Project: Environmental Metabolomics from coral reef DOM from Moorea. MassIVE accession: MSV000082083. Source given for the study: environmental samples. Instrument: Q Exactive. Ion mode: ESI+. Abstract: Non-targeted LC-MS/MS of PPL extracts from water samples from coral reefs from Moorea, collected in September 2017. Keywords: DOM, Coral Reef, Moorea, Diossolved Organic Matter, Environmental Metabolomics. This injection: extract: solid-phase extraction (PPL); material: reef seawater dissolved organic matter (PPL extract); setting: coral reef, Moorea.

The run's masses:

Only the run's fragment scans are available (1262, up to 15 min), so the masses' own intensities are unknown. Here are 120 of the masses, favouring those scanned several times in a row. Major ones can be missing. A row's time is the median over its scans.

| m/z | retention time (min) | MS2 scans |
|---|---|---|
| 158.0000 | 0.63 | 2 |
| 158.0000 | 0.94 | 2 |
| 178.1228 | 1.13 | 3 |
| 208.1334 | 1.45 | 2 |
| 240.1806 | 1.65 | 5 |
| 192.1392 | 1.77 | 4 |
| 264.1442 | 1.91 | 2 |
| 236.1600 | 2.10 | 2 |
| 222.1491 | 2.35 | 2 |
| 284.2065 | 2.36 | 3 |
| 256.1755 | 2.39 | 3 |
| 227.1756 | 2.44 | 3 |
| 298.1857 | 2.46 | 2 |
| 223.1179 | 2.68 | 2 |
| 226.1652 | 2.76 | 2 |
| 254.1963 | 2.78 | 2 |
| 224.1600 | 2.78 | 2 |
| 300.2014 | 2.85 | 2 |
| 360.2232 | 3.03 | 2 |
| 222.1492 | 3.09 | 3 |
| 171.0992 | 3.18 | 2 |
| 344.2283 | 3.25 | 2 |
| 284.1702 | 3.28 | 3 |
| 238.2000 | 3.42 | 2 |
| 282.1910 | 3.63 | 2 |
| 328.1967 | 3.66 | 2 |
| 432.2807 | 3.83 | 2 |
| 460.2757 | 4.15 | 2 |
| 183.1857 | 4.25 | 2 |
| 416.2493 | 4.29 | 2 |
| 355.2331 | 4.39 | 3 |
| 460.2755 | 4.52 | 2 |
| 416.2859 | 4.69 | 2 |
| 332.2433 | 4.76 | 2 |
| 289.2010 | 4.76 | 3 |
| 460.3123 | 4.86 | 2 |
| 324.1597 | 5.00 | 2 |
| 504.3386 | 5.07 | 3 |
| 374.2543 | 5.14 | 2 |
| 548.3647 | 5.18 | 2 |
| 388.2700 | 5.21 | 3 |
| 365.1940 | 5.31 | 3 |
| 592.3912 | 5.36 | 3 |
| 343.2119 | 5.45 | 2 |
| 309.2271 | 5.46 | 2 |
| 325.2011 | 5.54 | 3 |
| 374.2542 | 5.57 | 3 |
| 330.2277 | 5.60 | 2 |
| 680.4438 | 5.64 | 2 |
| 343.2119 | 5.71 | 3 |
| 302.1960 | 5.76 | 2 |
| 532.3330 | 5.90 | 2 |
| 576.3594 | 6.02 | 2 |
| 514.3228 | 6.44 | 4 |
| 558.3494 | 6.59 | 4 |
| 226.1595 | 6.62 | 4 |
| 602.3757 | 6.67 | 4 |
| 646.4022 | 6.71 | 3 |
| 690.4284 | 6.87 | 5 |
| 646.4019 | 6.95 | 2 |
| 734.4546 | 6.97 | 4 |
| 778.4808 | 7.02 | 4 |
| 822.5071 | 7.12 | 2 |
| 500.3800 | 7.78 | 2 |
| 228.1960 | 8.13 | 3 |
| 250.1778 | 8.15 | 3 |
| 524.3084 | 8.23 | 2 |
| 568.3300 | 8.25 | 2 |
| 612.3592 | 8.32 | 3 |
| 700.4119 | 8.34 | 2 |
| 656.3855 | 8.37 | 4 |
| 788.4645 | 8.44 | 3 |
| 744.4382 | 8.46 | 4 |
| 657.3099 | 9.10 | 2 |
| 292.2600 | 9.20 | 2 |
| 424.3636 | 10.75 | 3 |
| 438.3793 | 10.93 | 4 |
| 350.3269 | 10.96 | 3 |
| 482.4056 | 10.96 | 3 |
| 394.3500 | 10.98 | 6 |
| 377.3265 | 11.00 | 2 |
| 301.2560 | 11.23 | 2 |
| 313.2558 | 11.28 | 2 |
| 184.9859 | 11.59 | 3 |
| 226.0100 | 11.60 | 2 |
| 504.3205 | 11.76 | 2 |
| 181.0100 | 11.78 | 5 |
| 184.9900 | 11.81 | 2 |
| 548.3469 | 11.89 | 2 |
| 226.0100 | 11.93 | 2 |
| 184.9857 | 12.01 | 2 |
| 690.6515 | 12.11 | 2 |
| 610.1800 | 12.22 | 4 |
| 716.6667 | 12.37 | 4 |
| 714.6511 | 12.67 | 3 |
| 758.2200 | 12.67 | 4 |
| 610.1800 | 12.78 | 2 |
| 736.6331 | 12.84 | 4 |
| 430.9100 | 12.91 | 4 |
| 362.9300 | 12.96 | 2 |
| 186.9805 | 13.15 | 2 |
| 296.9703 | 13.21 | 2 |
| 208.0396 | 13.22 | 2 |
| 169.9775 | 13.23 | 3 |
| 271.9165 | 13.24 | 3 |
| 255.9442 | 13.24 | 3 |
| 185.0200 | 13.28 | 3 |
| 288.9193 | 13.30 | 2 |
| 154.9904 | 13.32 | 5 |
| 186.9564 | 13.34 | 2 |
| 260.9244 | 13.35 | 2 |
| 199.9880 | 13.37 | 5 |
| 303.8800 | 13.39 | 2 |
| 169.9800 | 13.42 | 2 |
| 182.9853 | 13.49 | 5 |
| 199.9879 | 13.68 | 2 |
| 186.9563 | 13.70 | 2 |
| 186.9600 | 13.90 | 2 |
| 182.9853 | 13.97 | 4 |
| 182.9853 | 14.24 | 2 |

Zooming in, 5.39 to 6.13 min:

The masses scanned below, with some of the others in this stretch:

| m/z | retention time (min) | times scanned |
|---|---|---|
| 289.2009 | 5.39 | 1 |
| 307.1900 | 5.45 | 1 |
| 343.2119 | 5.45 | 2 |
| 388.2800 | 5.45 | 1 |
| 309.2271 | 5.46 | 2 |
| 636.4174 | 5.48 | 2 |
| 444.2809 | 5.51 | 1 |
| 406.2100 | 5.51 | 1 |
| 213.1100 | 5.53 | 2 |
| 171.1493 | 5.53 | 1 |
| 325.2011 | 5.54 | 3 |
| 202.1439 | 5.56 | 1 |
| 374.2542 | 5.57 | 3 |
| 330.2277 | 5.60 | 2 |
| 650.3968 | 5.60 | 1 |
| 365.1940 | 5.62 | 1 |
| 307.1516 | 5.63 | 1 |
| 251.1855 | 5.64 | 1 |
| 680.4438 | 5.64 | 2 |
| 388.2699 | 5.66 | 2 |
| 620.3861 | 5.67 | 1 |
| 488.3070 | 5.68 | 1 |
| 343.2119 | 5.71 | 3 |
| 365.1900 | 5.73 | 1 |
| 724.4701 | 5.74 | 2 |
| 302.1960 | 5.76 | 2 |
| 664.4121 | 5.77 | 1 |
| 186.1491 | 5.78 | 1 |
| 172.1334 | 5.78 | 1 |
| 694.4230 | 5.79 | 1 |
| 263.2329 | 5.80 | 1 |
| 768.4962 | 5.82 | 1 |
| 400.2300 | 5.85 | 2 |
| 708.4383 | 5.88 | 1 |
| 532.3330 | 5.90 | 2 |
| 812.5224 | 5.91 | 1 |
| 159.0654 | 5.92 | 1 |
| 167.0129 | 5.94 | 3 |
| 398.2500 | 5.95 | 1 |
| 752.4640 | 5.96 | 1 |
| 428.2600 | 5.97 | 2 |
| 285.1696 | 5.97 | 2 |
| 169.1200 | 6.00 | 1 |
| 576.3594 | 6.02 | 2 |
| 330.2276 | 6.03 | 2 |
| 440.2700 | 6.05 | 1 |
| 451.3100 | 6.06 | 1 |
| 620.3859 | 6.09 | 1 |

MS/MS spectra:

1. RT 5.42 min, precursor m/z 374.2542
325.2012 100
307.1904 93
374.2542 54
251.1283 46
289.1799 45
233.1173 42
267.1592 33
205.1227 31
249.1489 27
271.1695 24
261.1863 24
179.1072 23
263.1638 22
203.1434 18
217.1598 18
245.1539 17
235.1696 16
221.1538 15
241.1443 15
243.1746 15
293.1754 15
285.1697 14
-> C19H36NO6+; most likely C19H32O6 as [M+NH4]+. No structure assigned.
Peaks: 179.1072: C11H15O2+ | 203.1434: C14H19O+ | 205.1227: C13H17O2+ | 241.1443: C13H21O4+ | 243.1746: C17H23O+ | 245.1539: C16H21O2+ | 263.1638: C16H23O3+ | 271.1695: C18H23O2+ | 285.1697: C15H25O5+ (C4H11NO lost) | 289.1799: C18H25O3+ | 293.1754: C17H25O4+ | 307.1904: C18H27O4+ | 325.2012: C18H29O5+ | 374.2542: precursor

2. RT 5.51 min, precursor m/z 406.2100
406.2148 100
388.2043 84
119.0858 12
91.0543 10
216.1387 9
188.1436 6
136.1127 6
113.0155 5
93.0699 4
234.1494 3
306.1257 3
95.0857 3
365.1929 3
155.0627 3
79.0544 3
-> By mass alone: 136.1127 C9H14N+, 119.0858 C9H11+, 91.0543 C7H7+.

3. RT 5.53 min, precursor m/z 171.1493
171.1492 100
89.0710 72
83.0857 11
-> C9H19N2O+; most likely C9H18N2O as [M+H]+. No structure assigned.
Chance of each structure for C9H18N2O [M+H]+: 2-amino-N-cyclohexylpropanamide, CC(N)C(=O)NC1CCCCC1, p=0.08 | 2-(methylamino)-N-(1-methylcyclopentyl)acetamide, CNCC(=O)NC1(C)CCCC1, p=0.04 | 1-Cyclohexyl-3-ethylurea, CCNC(=O)NC1CCCCC1, p=0.04 | not listed, p=0.84
Peaks: 83.0857: C6H11+ (C3H8N2O lost) | 89.0710: C3H9N2O+ (C6H10 lost) | 171.1492: precursor

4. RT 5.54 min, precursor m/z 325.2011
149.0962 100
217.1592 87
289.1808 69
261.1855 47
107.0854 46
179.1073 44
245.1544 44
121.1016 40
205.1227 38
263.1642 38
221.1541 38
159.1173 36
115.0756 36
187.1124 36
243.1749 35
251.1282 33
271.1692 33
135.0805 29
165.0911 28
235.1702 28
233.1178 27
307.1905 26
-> The ion is C18H29O5+.
Peaks: 107.0854: C8H11+ | 115.0756: C6H11O2+ | 121.1016: C9H13+ | 135.0805: C9H11O+ | 149.0962: C10H13O+ | 159.1173: C12H15+ | 165.0911: C10H13O2+ | 179.1073: C11H15O2+ | 205.1227: C13H17O2+ | 217.1592: C15H21O+ | 221.1541: C14H21O2+ | 235.1702: C15H23O2+ (C3H6O3 lost) | 243.1749: C17H23O+ | 245.1544: C16H21O2+ | 251.1282: C14H19O4+ (C4H10O lost) | 261.1855: C17H25O2+ (CH2O2 + H2O lost) | 263.1642: C16H23O3+ (C2H6O2 lost) | 271.1692: C18H23O2+ (3 H2O lost) | 289.1808: C18H25O3+ (2 H2O lost) | 307.1905: C18H27O4+ (H2O lost)

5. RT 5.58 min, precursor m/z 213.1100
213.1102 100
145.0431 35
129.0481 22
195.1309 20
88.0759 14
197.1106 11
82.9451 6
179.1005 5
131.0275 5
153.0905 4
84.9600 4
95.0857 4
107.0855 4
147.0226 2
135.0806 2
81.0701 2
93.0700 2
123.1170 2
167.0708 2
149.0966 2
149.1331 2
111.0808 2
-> Ion formula probably C9H18NaO4+. The call may need more than this one scan.

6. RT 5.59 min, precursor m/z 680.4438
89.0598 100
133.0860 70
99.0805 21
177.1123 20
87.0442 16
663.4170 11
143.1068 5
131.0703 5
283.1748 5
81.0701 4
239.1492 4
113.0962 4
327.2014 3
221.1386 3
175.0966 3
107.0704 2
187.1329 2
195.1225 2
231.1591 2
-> [M+NH4]+ of C30H62O15; a weak lead is OCCOCCOCCOCCOCCOCCOCCCCOCCOCCOCCOCCOCCOCCOCCO or something close to it. Class: Organooxygen compounds.
Peaks: 87.0442: C4H7O2+ | 89.0598: C4H9O2+ | 99.0805: C6H11O+ | 131.0703: C6H11O3+ | 133.0860: C6H13O3+ | 143.1068: C8H15O2+ | 177.1123: C8H17O4+ | 283.1748: C12H27O7+ | 663.4170: C30H63O15+ (NH3 lost)

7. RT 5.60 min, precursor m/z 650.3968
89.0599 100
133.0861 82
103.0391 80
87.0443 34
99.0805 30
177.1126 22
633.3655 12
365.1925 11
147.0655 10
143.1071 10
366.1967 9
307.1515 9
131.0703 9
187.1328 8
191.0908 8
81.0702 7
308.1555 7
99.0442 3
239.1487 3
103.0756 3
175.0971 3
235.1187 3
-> C28H60NO15+; most likely C28H56O15 as [M+NH4]+. No structure assigned.
Peaks: 81.0702: C6H9+ | 87.0443: C4H7O2+ | 89.0599: C4H9O2+ | 99.0805: C6H11O+ | 103.0391: C4H7O3+ | 131.0703: C6H11O3+ | 133.0861: C6H13O3+ | 143.1071: C8H15O2+ | 147.0655: C6H11O4+ | 177.1126: C8H17O4+ | 187.1328: C10H19O3+ | 191.0908: C8H15O5+

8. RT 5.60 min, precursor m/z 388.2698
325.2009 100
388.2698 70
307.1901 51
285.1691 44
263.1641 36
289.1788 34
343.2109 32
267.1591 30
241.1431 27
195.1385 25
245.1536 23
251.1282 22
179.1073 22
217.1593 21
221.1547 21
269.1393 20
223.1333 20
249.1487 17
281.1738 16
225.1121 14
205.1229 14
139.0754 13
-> Ion formula probably C20H38NO6+.
Peaks: 139.0754: C8H11O2+ | 179.1073: C11H15O2+ | 195.1385: C12H19O2+ | 205.1229: C13H17O2+ | 241.1431: C13H21O4+ | 285.1691: C15H25O5+ | 289.1788: C18H25O3+ | 307.1901: C18H27O4+ | 325.2009: C18H29O5+ | 343.2109: C18H31O6+ (C2H7N lost) | 388.2698: precursor

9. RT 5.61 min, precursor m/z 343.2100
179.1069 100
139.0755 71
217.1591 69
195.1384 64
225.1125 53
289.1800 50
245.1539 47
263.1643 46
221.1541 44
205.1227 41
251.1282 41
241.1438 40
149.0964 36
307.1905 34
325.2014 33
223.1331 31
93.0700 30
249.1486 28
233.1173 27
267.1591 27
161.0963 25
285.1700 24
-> C18H31O6+; most likely C18H30O6 as [M+H]+. No structure assigned.
Peaks: 93.0700: C7H9+ | 139.0755: C8H11O2+ | 149.0964: C10H13O+ | 161.0963: C11H13O+ | 179.1069: C11H15O2+ | 195.1384: C12H19O2+ | 217.1591: C15H21O+ | 221.1541: C14H21O2+ | 223.1331: C13H19O3+ | 225.1125: C12H17O4+ | 241.1438: C13H21O4+ | 245.1539: C16H21O2+ | 249.1486: C15H21O3+ | 263.1643: C16H23O3+ | 267.1591: C15H23O4+ (C3H8O2 lost) | 285.1700: C15H25O5+ (C3H6O lost) | 289.1800: C18H25O3+ (3 H2O lost) | 307.1905: C18H27O4+ (2 H2O lost) | 325.2014: C18H29O5+ (H2O lost)

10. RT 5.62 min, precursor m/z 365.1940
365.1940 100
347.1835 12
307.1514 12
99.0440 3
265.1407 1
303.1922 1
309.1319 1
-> C18H30NaO6+; most likely C18H30O6 as [M+Na]+. No structure assigned.
Chance of each structure for C18H30O6 [M+Na]+: 2,3-Dinor-TXB2 (LMFA03030003), CCCCCC(O)C=CC1OC(O)CC(O)C1CC=CCC(=O)O, p=0.06 | 2,3-Dinor-6-keto-prostaglandin F1 a, CCCCCC(O)C=CC1C(O)CC(O)C1CC(=O)CCC(=O)O, p=0.05 | not listed, p=0.89
Peaks: 99.0440: C5H7O2+ | 265.1407: C13H22NaO4+ | 303.1922: C17H28NaO3+ (CH2O3 lost) | 307.1514: C15H24NaO5+ (C3H6O lost) | 309.1319: C14H22NaO6+ (C4H8 lost) | 347.1835: C18H28NaO5+ (H2O lost) | 365.1940: precursor

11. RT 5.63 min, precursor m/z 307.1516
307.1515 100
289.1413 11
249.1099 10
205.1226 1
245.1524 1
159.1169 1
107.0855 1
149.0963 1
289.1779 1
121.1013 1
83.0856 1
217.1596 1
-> C15H24NaO5+; most likely C15H24O5 as [M+Na]+. No structure assigned.
Chance of each structure for C15H24O5 [M+Na]+: CC(=O)CC(O)C1C(C)CCC(C(C)C(=O)O)C1C=O (in silico), p=0.06 | Dihydroartemisinin, CC1CCC2C(C)C(O)OC3OC4(C)CCC1C32OO4, p=0.05 | CCC12OC3(O)C(C)C(OC(C(C)C=O)(O1)C3C)C2C, p=0.05 | not listed, p=0.84
Peaks: 83.0856: C6H11+ | 107.0855: C8H11+ | 121.1013: C9H13+ | 149.0963: C10H13O+ | 159.1169: C12H15+ | 205.1226: C13H17O2+ | 249.1099: C12H18NaO4+ (C3H6O lost) | 289.1413: C15H22NaO4+ (H2O lost) | 307.1515: precursor

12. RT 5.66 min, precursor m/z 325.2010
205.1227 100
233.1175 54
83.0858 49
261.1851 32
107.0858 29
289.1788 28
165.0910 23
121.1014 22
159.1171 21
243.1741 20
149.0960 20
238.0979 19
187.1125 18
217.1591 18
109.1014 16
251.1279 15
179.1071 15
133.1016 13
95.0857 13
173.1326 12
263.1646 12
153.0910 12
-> The ion is C18H29O5+.
Peaks: 83.0858: C6H11+ | 95.0857: C7H11+ | 107.0858: C8H11+ | 109.1014: C8H13+ | 121.1014: C9H13+ | 133.1016: C10H13+ | 149.0960: C10H13O+ | 153.0910: C9H13O2+ | 159.1171: C12H15+ | 165.0910: C10H13O2+ | 173.1326: C13H17+ | 179.1071: C11H15O2+ | 205.1227: C13H17O2+ | 217.1591: C15H21O+ | 243.1741: C17H23O+ | 251.1279: C14H19O4+ (C4H10O lost) | 261.1851: C17H25O2+ (CH2O2 + H2O lost) | 263.1646: C16H23O3+ (C2H6O2 lost) | 289.1788: C18H25O3+ (2 H2O lost)

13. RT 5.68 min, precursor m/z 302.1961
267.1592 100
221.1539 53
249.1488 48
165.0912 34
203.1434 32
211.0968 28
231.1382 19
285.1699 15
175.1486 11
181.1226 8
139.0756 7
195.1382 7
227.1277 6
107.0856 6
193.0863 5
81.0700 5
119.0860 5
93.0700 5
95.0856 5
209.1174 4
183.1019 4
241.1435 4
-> The ion is C15H28NO5+.
Peaks: 81.0700: C6H9+ | 93.0700: C7H9+ | 95.0856: C7H11+ | 107.0856: C8H11+ | 119.0860: C9H11+ | 139.0756: C8H11O2+ | 165.0912: C10H13O2+ | 175.1486: C13H19+ | 181.1226: C11H17O2+ | 183.1019: C10H15O3+ | 195.1382: C12H19O2+ | 203.1434: C14H19O+ | 209.1174: C12H17O3+ | 221.1539: C14H21O2+ | 227.1277: C12H19O4+ (C3H9NO lost) | 231.1382: C15H19O2+ | 249.1488: C15H21O3+ (2 H2O + NH3 lost) | 267.1592: C15H23O4+ (H2O + NH3 lost) | 285.1699: C15H25O5+ (NH3 lost)

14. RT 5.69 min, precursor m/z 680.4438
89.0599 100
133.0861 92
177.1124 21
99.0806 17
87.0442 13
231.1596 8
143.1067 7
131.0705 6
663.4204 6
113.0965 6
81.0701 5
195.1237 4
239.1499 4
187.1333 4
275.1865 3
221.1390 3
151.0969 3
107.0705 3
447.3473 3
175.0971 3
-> C30H66NO15+; most likely C30H62O15 as [M+NH4]+. No structure assigned. Class: Organooxygen compounds.
Chance of each structure for C30H62O15 [M+NH4]+: CCC(COCCOCCOCCOCCO)(COCCOCCOCCOCCO)COCCOCCOCCOCCO (in silico), p=0.10 | OCCOCCOCCOCCOCCOCCOCCCCOCCOCCOCCOCCOCCOCCOCCO, p=0.04 | not listed, p=0.86
Peaks: 81.0701: C6H9+ | 87.0442: C4H7O2+ | 89.0599: C4H9O2+ | 99.0806: C6H11O+ | 113.0965: C7H13O+ | 131.0705: C6H11O3+ | 133.0861: C6H13O3+ | 143.1067: C8H15O2+ | 177.1124: C8H17O4+ | 187.1333: C10H19O3+ | 195.1237: C8H19O5+ | 231.1596: C12H23O4+ | 239.1499: C10H23O6+

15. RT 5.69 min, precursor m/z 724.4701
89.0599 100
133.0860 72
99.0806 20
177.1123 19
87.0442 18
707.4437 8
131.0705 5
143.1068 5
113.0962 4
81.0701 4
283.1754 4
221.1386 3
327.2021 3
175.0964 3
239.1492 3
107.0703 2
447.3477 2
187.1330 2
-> Ion formula probably C32H70NO16+.
Chance of each structure for C32H66O16 [M+NH4]+: OCCOCCOCCOCCOCCOCCOCCOCCCCOCCOCCOCCOCCOCCOCCOCCO (in silico), p=0.11 | CCOCCOCCOCCOCCOCCOCCOCCOCCOCCOCCOCCOCCOCCOCCOCCO, p=0.04 | not listed, p=0.85
Peaks: 81.0701: C6H9+ | 87.0442: C4H7O2+ | 89.0599: C4H9O2+ | 99.0806: C6H11O+ | 113.0962: C7H13O+ | 131.0705: C6H11O3+ | 133.0860: C6H13O3+ | 143.1068: C8H15O2+ | 177.1123: C8H17O4+ | 707.4437: C32H67O16+ (NH3 lost)

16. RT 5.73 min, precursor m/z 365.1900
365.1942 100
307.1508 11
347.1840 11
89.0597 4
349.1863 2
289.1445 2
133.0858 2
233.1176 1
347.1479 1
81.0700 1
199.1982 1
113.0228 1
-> By mass alone: 133.0858 C6H13O3+, 113.0228 C5H5O3+, 89.0597 C4H9O2+, 81.0700 C6H9+.

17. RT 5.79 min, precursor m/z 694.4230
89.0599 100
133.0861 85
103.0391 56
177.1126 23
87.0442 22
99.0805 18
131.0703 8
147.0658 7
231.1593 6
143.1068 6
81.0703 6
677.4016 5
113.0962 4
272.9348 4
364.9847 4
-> C30H64NO16+; most likely C30H60O16 as [M+NH4]+. No structure assigned.
Peaks: 81.0703: C6H9+ | 87.0442: C4H7O2+ | 89.0599: C4H9O2+ | 99.0805: C6H11O+ | 103.0391: C4H7O3+ | 113.0962: C7H13O+ | 131.0703: C6H11O3+ | 133.0861: C6H13O3+ | 143.1068: C8H15O2+ | 147.0658: C6H11O4+ | 177.1126: C8H17O4+ | 231.1593: C12H23O4+

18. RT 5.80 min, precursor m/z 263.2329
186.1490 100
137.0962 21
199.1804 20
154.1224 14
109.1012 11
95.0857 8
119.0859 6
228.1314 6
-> Candidate ion formulas, none certain: C13H31N2O3+ 0.52. The first would be C13H30N2O3 as [M+H]+. Under C13H31N2O3+: fragments: 199.1804 C11H23N2O+, 186.1490 C10H20NO2+, 137.0962 C9H13O+, 119.0859 C9H11+, 109.1012 C8H13+, 95.0857 C7H11+.

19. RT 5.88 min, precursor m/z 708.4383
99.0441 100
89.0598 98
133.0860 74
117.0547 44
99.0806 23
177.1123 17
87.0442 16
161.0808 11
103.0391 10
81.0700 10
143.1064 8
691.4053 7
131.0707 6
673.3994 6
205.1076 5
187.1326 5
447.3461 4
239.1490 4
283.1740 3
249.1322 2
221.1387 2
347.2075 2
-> C31H66NO16+; most likely C31H62O16 as [M+NH4]+. No structure assigned.
Peaks: 81.0700: C6H9+ | 87.0442: C4H7O2+ | 89.0598: C4H9O2+ | 99.0441: C5H7O2+ | 99.0806: C6H11O+ | 103.0391: C4H7O3+ | 117.0547: C5H9O3+ | 131.0707: C6H11O3+ | 133.0860: C6H13O3+ | 143.1064: C8H15O2+ | 161.0808: C7H13O4+ | 177.1123: C8H17O4+ | 187.1326: C10H19O3+ | 205.1076: C9H17O5+ | 239.1490: C10H23O6+ | 673.3994: C31H61O15+ (H2O + NH3 lost)

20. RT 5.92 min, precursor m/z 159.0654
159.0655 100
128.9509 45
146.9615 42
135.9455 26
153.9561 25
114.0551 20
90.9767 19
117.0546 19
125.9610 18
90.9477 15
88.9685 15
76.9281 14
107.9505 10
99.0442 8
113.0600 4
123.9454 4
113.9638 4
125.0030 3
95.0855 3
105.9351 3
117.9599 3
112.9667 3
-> Likely inorganic or metal-containing ion.

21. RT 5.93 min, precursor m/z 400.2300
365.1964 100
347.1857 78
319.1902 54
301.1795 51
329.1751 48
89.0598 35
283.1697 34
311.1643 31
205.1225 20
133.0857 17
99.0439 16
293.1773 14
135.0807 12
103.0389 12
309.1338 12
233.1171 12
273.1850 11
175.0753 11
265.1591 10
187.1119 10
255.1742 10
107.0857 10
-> By mass alone: 135.0807 C9H11O+, 133.0857 C6H13O3+, 107.0857 C8H11+, 103.0389 C4H7O3+, 99.0439 C5H7O2+, 89.0598 C4H9O2+.

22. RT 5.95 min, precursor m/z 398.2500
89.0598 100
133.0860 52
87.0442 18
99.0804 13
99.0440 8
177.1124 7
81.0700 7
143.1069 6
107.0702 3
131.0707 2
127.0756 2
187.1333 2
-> By mass alone: 143.1069 C8H15O2+, 133.0860 C6H13O3+, 99.0804 C6H11O+, 99.0440 C5H7O2+, 89.0598 C4H9O2+, 87.0442 C4H7O2+, 81.0700 C6H9+.

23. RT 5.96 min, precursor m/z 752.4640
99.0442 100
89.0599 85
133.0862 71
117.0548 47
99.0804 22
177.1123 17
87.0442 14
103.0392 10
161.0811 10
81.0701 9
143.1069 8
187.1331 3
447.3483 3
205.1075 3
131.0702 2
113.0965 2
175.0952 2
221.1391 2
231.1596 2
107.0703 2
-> C33H70NO17+; most likely C33H66O17 as [M+NH4]+. No structure assigned.
Peaks: 81.0701: C6H9+ | 87.0442: C4H7O2+ | 89.0599: C4H9O2+ | 99.0442: C5H7O2+ | 99.0804: C6H11O+ | 103.0392: C4H7O3+ | 117.0548: C5H9O3+ | 133.0862: C6H13O3+ | 143.1069: C8H15O2+ | 161.0811: C7H13O4+ | 177.1123: C8H17O4+

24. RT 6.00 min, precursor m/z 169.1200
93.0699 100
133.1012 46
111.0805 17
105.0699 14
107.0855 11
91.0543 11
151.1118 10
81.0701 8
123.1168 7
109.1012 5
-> C10H17O2+; most likely C10H16O2 as [M+H]+. No structure assigned.
Peaks: 81.0701: C6H9+ (C4H8O2 lost) | 91.0543: C7H7+ | 93.0699: C7H9+ (C3H8O2 lost) | 105.0699: C8H9+ | 107.0855: C8H11+ (C2H6O2 lost) | 109.1012: C8H13+ (C2H4O2 lost) | 111.0805: C7H11O+ (C3H6O lost) | 123.1168: C9H15+ (CH2O2 lost) | 133.1012: C10H13+ (2 H2O lost) | 151.1118: C10H15O+ (H2O lost)

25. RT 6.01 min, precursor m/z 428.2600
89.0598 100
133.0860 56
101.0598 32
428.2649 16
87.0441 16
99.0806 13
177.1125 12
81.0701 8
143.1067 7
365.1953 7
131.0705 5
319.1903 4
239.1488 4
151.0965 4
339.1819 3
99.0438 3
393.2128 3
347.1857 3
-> By mass alone: 143.1067 C8H15O2+, 133.0860 C6H13O3+, 131.0705 C6H11O3+, 101.0598 C5H9O2+, 99.0806 C6H11O+, 89.0598 C4H9O2+, 87.0441 C4H7O2+, 81.0701 C6H9+.

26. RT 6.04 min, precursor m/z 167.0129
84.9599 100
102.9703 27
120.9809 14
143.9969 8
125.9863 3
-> Likely inorganic or metal-containing ion.

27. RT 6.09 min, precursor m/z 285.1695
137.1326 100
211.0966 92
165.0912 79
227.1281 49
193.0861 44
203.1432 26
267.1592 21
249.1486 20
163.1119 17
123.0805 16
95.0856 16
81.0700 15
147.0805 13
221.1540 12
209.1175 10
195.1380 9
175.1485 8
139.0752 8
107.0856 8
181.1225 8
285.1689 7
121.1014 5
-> The ion is C15H25O5+.
Peaks: 81.0700: C6H9+ | 95.0856: C7H11+ | 107.0856: C8H11+ | 121.1014: C9H13+ | 123.0805: C8H11O+ | 137.1326: C10H17+ | 139.0752: C8H11O2+ | 147.0805: C10H11O+ | 163.1119: C11H15O+ | 165.0912: C10H13O2+ | 175.1485: C13H19+ | 181.1225: C11H17O2+ | 195.1380: C12H19O2+ (C3H6O3 lost) | 203.1432: C14H19O+ | 209.1175: C12H17O3+ (C3H8O2 lost) | 211.0966: C11H15O4+ (C4H10O lost) | 221.1540: C14H21O2+ (CH2O2 + H2O lost) | 227.1281: C12H19O4+ (C3H6O lost) | 249.1486: C15H21O3+ (2 H2O lost) | 267.1592: C15H23O4+ (H2O lost) | 285.1689: precursor

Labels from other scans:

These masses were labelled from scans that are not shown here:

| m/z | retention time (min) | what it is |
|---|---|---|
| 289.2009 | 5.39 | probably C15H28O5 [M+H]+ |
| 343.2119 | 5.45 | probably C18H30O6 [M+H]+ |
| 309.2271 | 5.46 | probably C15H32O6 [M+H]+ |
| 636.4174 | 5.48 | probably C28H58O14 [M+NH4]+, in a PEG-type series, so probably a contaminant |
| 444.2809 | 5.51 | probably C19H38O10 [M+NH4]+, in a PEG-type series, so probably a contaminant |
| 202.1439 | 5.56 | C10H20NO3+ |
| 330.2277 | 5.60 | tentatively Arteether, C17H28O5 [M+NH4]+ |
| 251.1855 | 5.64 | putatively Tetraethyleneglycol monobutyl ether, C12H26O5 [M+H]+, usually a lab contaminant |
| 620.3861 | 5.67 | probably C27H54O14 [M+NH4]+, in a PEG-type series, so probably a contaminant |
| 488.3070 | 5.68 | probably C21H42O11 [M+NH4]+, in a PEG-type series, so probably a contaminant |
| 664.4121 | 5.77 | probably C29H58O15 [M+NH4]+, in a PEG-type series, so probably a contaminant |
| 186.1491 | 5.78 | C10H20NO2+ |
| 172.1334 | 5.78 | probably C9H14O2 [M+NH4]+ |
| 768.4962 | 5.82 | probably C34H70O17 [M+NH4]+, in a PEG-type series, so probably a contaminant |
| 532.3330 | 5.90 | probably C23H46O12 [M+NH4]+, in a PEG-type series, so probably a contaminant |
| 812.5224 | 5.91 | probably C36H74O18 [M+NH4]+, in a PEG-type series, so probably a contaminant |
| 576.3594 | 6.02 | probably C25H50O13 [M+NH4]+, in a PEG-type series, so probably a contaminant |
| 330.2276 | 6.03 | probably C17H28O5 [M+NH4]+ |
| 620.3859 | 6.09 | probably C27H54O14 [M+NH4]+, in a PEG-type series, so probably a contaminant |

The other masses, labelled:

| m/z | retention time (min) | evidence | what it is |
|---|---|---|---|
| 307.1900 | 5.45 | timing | probably [M+H-2H2O]+ of the molecule that gives 343.2119 (C18H30O6) |
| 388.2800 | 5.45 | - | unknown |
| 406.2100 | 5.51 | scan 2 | unknown |
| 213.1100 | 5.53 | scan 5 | tentatively C9H18NaO4+ |
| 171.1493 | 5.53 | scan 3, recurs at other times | probably C9H18N2O [M+H]+ (perhaps background, or a peak's tail) |
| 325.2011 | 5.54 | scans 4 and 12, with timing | probably [M+H-H2O]+ of the molecule that gives 343.2119 (C18H30O6) |
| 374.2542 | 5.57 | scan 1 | probably C19H32O6 [M+NH4]+ |
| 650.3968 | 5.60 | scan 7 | probably C28H56O15 [M+NH4]+ |
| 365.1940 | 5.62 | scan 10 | probably C18H30O6 [M+Na]+ |
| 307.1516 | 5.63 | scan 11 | probably C15H24O5 [M+Na]+ |
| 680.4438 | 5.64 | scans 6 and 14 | tentatively OCCOCCOCCOCCOCCOCCOCCCCOCCOCCOCCOCCOCCOCCOCCO or an isomer, C30H62O15 [M+NH4]+, usually a lab contaminant |
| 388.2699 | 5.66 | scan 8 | tentatively C20H38NO6+ |
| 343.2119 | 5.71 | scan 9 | probably C18H30O6 [M+H]+ |
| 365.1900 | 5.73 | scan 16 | unknown |
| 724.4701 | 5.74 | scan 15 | tentatively C32H70NO16+, in a PEG-type series, so probably a contaminant |
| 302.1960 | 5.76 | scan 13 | C15H28NO5+ |
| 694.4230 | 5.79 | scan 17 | probably C30H60O16 [M+NH4]+ |
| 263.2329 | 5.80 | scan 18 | unknown |
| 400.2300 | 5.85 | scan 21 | unknown |
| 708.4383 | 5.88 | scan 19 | probably C31H62O16 [M+NH4]+, in a PEG-type series, so probably a contaminant |
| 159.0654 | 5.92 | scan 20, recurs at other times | probably an inorganic or metal-containing ion (perhaps background, or a peak's tail) |
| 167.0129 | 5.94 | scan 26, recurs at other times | probably an inorganic or metal-containing ion (perhaps background, or a peak's tail) |
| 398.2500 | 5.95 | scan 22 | unknown |
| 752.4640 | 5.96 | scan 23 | probably C33H66O17 [M+NH4]+, in a PEG-type series, so probably a contaminant |
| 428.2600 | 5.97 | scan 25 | unknown |
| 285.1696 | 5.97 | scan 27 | C15H25O5+ |
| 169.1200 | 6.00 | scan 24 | probably C10H16O2 [M+H]+ |
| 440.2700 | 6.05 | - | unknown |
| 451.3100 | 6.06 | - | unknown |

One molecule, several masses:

- At 5.45 min, 3 masses probably come from one molecule, C18H30O6: 343.2119 [M+H]+, 325.2011 [M+H-H2O]+ and 307.1900 [M+H-2H2O]+.